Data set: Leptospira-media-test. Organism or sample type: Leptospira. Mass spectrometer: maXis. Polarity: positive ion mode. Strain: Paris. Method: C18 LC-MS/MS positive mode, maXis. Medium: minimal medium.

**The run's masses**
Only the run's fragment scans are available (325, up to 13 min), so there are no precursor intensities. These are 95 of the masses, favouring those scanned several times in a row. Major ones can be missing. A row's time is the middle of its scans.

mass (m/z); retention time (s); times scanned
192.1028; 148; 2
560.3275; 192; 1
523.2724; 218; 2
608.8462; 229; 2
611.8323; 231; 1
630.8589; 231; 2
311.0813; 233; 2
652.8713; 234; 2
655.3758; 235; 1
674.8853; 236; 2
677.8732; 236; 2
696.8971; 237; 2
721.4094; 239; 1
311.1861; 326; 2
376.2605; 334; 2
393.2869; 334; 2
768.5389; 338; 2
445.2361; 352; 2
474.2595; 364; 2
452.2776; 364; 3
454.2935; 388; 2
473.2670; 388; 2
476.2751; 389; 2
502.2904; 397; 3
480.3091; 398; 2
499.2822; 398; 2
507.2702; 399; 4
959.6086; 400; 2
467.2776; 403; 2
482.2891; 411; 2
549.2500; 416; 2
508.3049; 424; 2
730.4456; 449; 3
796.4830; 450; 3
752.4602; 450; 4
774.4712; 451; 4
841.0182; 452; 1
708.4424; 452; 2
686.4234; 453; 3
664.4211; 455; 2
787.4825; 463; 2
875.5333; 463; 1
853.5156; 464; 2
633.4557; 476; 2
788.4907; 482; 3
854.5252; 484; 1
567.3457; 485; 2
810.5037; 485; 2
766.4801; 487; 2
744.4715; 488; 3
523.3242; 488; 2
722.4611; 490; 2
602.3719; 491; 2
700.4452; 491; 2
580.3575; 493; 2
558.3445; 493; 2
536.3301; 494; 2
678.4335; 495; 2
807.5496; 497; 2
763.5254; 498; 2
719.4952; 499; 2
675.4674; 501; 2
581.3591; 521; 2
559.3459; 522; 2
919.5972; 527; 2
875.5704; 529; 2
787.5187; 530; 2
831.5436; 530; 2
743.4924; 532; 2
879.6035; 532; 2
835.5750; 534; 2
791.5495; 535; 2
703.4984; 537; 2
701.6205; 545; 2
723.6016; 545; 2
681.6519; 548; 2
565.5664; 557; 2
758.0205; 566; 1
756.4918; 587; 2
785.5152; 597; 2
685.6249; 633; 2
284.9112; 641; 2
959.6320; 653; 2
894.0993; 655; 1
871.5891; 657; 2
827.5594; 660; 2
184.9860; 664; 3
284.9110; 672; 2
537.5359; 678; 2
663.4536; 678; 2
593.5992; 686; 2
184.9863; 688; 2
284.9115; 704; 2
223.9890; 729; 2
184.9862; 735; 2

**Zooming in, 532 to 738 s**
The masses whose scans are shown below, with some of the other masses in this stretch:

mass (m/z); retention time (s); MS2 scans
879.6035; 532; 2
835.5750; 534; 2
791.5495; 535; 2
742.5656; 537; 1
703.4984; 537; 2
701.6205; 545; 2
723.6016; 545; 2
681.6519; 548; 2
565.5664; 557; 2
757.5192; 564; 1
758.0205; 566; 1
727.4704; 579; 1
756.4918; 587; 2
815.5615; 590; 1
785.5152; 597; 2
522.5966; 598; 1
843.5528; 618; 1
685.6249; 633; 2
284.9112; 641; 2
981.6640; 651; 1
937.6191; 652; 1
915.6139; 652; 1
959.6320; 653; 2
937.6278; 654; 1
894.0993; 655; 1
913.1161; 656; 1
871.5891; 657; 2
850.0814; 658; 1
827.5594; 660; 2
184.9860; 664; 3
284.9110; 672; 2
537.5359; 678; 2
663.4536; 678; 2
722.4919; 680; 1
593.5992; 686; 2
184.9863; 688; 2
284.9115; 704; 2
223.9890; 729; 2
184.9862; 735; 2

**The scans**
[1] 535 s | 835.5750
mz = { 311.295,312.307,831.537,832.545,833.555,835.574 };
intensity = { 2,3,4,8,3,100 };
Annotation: Tentative composition C42H84NaO14+.

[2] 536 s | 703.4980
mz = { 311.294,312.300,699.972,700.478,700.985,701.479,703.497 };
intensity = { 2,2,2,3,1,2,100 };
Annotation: Tentative composition C36H72NaO11+. Another ion of the same compound would help confirm this.

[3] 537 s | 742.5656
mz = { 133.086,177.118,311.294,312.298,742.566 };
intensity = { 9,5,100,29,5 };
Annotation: Tentatively CCCCCCCCCCCCCCCCCC(=O)OCCOCCOCCOCCOCCOCCOCCOCCOCCOCCO or a related isomer (C38H76O12, [M+NH4]+). Estimated probability 0.69. Likely class: Fatty Acyls.
Peak assignments:
  742.566 = precursor
  311.294 = C20H39O2+

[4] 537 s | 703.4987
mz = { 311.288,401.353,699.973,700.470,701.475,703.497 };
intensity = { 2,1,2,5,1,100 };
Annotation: The ion is C36H72NaO11+. Another ion of the same compound would help confirm this.

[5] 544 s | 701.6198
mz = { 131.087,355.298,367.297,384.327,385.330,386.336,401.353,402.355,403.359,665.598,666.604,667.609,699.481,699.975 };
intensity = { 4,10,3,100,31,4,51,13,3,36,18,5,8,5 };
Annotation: Tentative composition C44H81N2O4+. Estimated probability 0.67.
Peak assignments:
  665.598 = C44H77N2O2+ (loss of 2 H2O)
  401.353 = C26H45N2O+
  384.327 = C26H42NO+
  355.298 = C25H39O+
Chance of each structure for C44H80N2O4 [M+H]+:
  CCCCCCC(O)CCCCCCCCCCC(=O)NCc1cccc(CNC(=O)CCCCCCCCCCC(O)CCCCCC)c1 0.28
  CCCCCCC(O)CCCCCCCCCCC(=O)NCc1ccc(CNC(=O)CCCCCCCCCCC(O)CCCCCC)cc1 0.17
  CCCCCCCC(O)CCCCCCCCCC(=O)NCc1cccc(CNC(=O)CCCCCCCCCC(O)CCCCCCC)c1 0.03
  not listed 0.52

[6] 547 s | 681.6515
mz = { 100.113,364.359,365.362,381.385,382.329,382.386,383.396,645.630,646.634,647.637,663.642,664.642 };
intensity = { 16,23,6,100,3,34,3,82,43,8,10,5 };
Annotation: Tentatively CCCCCCC(O)CCCCCCCCCCC(=O)NCCCCCCNC(=O)CCCCCCCCCCC(O)CCCCCC or a related isomer (C42H84N2O4, [M+H]+). Estimated probability 0.51.
Peak assignments:
  663.642 = C42H83N2O3+ (loss of H2O)
  645.630 = C42H81N2O2+ (loss of 2 H2O)
  381.385 = C24H49N2O+
  364.359 = C24H46NO+
  100.113 = C6H14N+

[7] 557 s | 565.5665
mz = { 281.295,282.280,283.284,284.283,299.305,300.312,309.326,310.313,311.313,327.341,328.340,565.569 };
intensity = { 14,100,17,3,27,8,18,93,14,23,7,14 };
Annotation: Likely N-[2-(hexadecanoylamino)ethyl]octadecanamide, CCCCCCCCCCCCCCCCCC(=O)NCCNC(=O)CCCCCCCCCCCCCCC or a close isomer (C36H72N2O2, [M+H]+). Estimated probability 0.73.
Peak assignments:
  565.569 = precursor
  309.326 = C20H41N2+
  299.305 = C18H39N2O+
  282.280 = C18H36NO+
  281.295 = C18H37N2+

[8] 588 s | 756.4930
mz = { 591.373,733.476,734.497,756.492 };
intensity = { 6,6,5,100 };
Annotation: Tentative composition C51H67NO2P+.

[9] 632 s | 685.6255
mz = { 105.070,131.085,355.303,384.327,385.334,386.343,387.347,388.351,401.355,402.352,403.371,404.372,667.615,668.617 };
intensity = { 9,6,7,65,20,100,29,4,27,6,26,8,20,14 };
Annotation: Tentative composition C44H81N2O3+. Estimated probability 0.59.
Peak assignments:
  667.615 = C44H79N2O2+ (loss of H2O)
  386.343 = C26H44NO+
  385.334 = C26H43NO+•
  384.327 = C26H42NO+
  131.085 = C10H11+
  105.070 = C8H9+
Chance of each structure for C44H80N2O3 [M+H]+:
  CCCCCCCCCCCCCCCCCC(=O)NCc1cccc(CNC(=O)CCCCCCCCCCC(O)CCCCCC)c1 0.26
  not listed 0.74

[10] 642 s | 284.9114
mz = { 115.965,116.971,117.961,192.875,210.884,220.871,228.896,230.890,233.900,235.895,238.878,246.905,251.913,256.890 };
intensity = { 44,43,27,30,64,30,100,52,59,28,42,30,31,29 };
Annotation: Likely inorganic or metal-containing ion. Estimated probability 0.80.

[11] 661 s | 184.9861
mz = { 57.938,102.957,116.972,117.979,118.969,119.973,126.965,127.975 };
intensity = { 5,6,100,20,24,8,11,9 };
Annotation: Likely inorganic or metal-containing ion. Estimated probability 0.80.

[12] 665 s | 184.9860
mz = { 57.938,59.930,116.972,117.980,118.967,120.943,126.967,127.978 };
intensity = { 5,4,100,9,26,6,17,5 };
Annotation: Likely inorganic or metal-containing ion. Estimated probability 0.80.

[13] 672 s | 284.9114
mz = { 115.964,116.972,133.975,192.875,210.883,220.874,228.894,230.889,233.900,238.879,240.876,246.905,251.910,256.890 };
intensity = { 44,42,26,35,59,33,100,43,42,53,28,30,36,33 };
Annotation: Likely inorganic or metal-containing ion. Estimated probability 0.80.

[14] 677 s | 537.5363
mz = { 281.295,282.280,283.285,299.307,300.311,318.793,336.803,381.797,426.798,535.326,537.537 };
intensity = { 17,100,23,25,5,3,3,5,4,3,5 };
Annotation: Tentatively N-[2-(hexadecanoylamino)ethyl]hexadecanamide, CCCCCCCCCCCCCCCC(=O)NCCNC(=O)CCCCCCCCCCCCCCC or a related isomer (C34H68N2O2, [M+H]+). A better scan would help confirm this. Estimated probability 0.60.
Peak assignments:
  537.537 = precursor
  299.307 = C18H39N2O+
  282.280 = C18H36NO+
  281.295 = C18H37N2+

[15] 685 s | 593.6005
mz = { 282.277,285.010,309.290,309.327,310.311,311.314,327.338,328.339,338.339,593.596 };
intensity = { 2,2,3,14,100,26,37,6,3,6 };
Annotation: Likely CCCCCCCCCCCCCCCCCC(=O)NCCNC(=O)CCCCCCCCCCCCCCCCC or a close isomer (C38H76N2O2, [M+H]+). Estimated probability 0.75.
Peak assignments:
  593.596 = precursor
  327.338 = C20H43N2O+
  310.311 = C20H40NO+
  309.327 = C20H41N2+

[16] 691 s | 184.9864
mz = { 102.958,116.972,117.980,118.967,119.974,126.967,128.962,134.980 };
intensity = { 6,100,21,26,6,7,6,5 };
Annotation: Likely inorganic or metal-containing ion. Estimated probability 0.80.

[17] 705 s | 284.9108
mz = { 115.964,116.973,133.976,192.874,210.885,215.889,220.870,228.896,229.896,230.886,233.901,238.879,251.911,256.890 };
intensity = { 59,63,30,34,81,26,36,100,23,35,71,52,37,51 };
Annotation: Likely inorganic or metal-containing ion. Estimated probability 0.80.

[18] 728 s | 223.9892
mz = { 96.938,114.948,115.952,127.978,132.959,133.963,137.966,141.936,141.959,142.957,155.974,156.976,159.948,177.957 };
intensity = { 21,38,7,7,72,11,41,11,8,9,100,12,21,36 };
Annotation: Likely inorganic or metal-containing ion. Estimated probability 0.80.

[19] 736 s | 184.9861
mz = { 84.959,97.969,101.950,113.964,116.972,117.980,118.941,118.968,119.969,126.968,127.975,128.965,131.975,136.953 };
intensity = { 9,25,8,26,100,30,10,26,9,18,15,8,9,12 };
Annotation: Likely inorganic or metal-containing ion. Estimated probability 0.80.

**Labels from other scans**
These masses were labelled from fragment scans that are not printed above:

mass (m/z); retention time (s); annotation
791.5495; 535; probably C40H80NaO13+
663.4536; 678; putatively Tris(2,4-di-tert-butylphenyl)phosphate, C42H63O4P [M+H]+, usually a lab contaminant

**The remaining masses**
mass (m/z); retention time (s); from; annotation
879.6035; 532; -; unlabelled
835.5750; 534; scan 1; tentatively C42H84NaO14+
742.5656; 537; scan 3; tentatively CCCCCCCCCCCCCCCCCC(=O)OCCOCCOCCOCCOCCOCCOCCOCCOCCOCCO or an isomer, C38H76O12 [M+NH4]+, usually a lab contaminant
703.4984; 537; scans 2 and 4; tentatively C36H72NaO11+
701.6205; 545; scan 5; tentatively C44H81N2O4+
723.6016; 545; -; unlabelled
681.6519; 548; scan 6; tentatively CCCCCCC(O)CCCCCCCCCCC(=O)NCCCCCCNC(=O)CCCCCCCCCCC(O)CCCCCC or an isomer, C42H84N2O4 [M+H]+, usually a lab contaminant
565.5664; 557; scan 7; likely N-[2-(hexadecanoylamino)ethyl]octadecanamide or an isomer, C36H72N2O2 [M+H]+, usually a lab contaminant
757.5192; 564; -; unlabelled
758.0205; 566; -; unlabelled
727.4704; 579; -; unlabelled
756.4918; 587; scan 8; tentatively C51H67NO2P+
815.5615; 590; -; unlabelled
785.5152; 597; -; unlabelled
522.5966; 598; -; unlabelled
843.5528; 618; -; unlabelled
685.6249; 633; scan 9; tentatively C44H81N2O3+
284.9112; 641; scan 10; probably an inorganic or metal-containing ion
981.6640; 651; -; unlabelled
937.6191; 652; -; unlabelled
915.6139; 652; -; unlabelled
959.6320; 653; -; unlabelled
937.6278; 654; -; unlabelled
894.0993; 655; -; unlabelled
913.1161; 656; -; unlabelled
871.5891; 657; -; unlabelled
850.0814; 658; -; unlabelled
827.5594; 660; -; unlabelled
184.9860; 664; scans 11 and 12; probably an inorganic or metal-containing ion
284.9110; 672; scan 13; probably an inorganic or metal-containing ion
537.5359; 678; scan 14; tentatively N-[2-(hexadecanoylamino)ethyl]hexadecanamide or an isomer, C34H68N2O2 [M+H]+, usually a lab contaminant
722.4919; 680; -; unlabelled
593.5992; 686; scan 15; likely CCCCCCCCCCCCCCCCCC(=O)NCCNC(=O)CCCCCCCCCCCCCCCCC or an isomer, C38H76N2O2 [M+H]+, usually a lab contaminant
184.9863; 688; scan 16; probably an inorganic or metal-containing ion
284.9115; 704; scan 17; probably an inorganic or metal-containing ion
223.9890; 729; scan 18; probably an inorganic or metal-containing ion
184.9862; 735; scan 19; probably an inorganic or metal-containing ion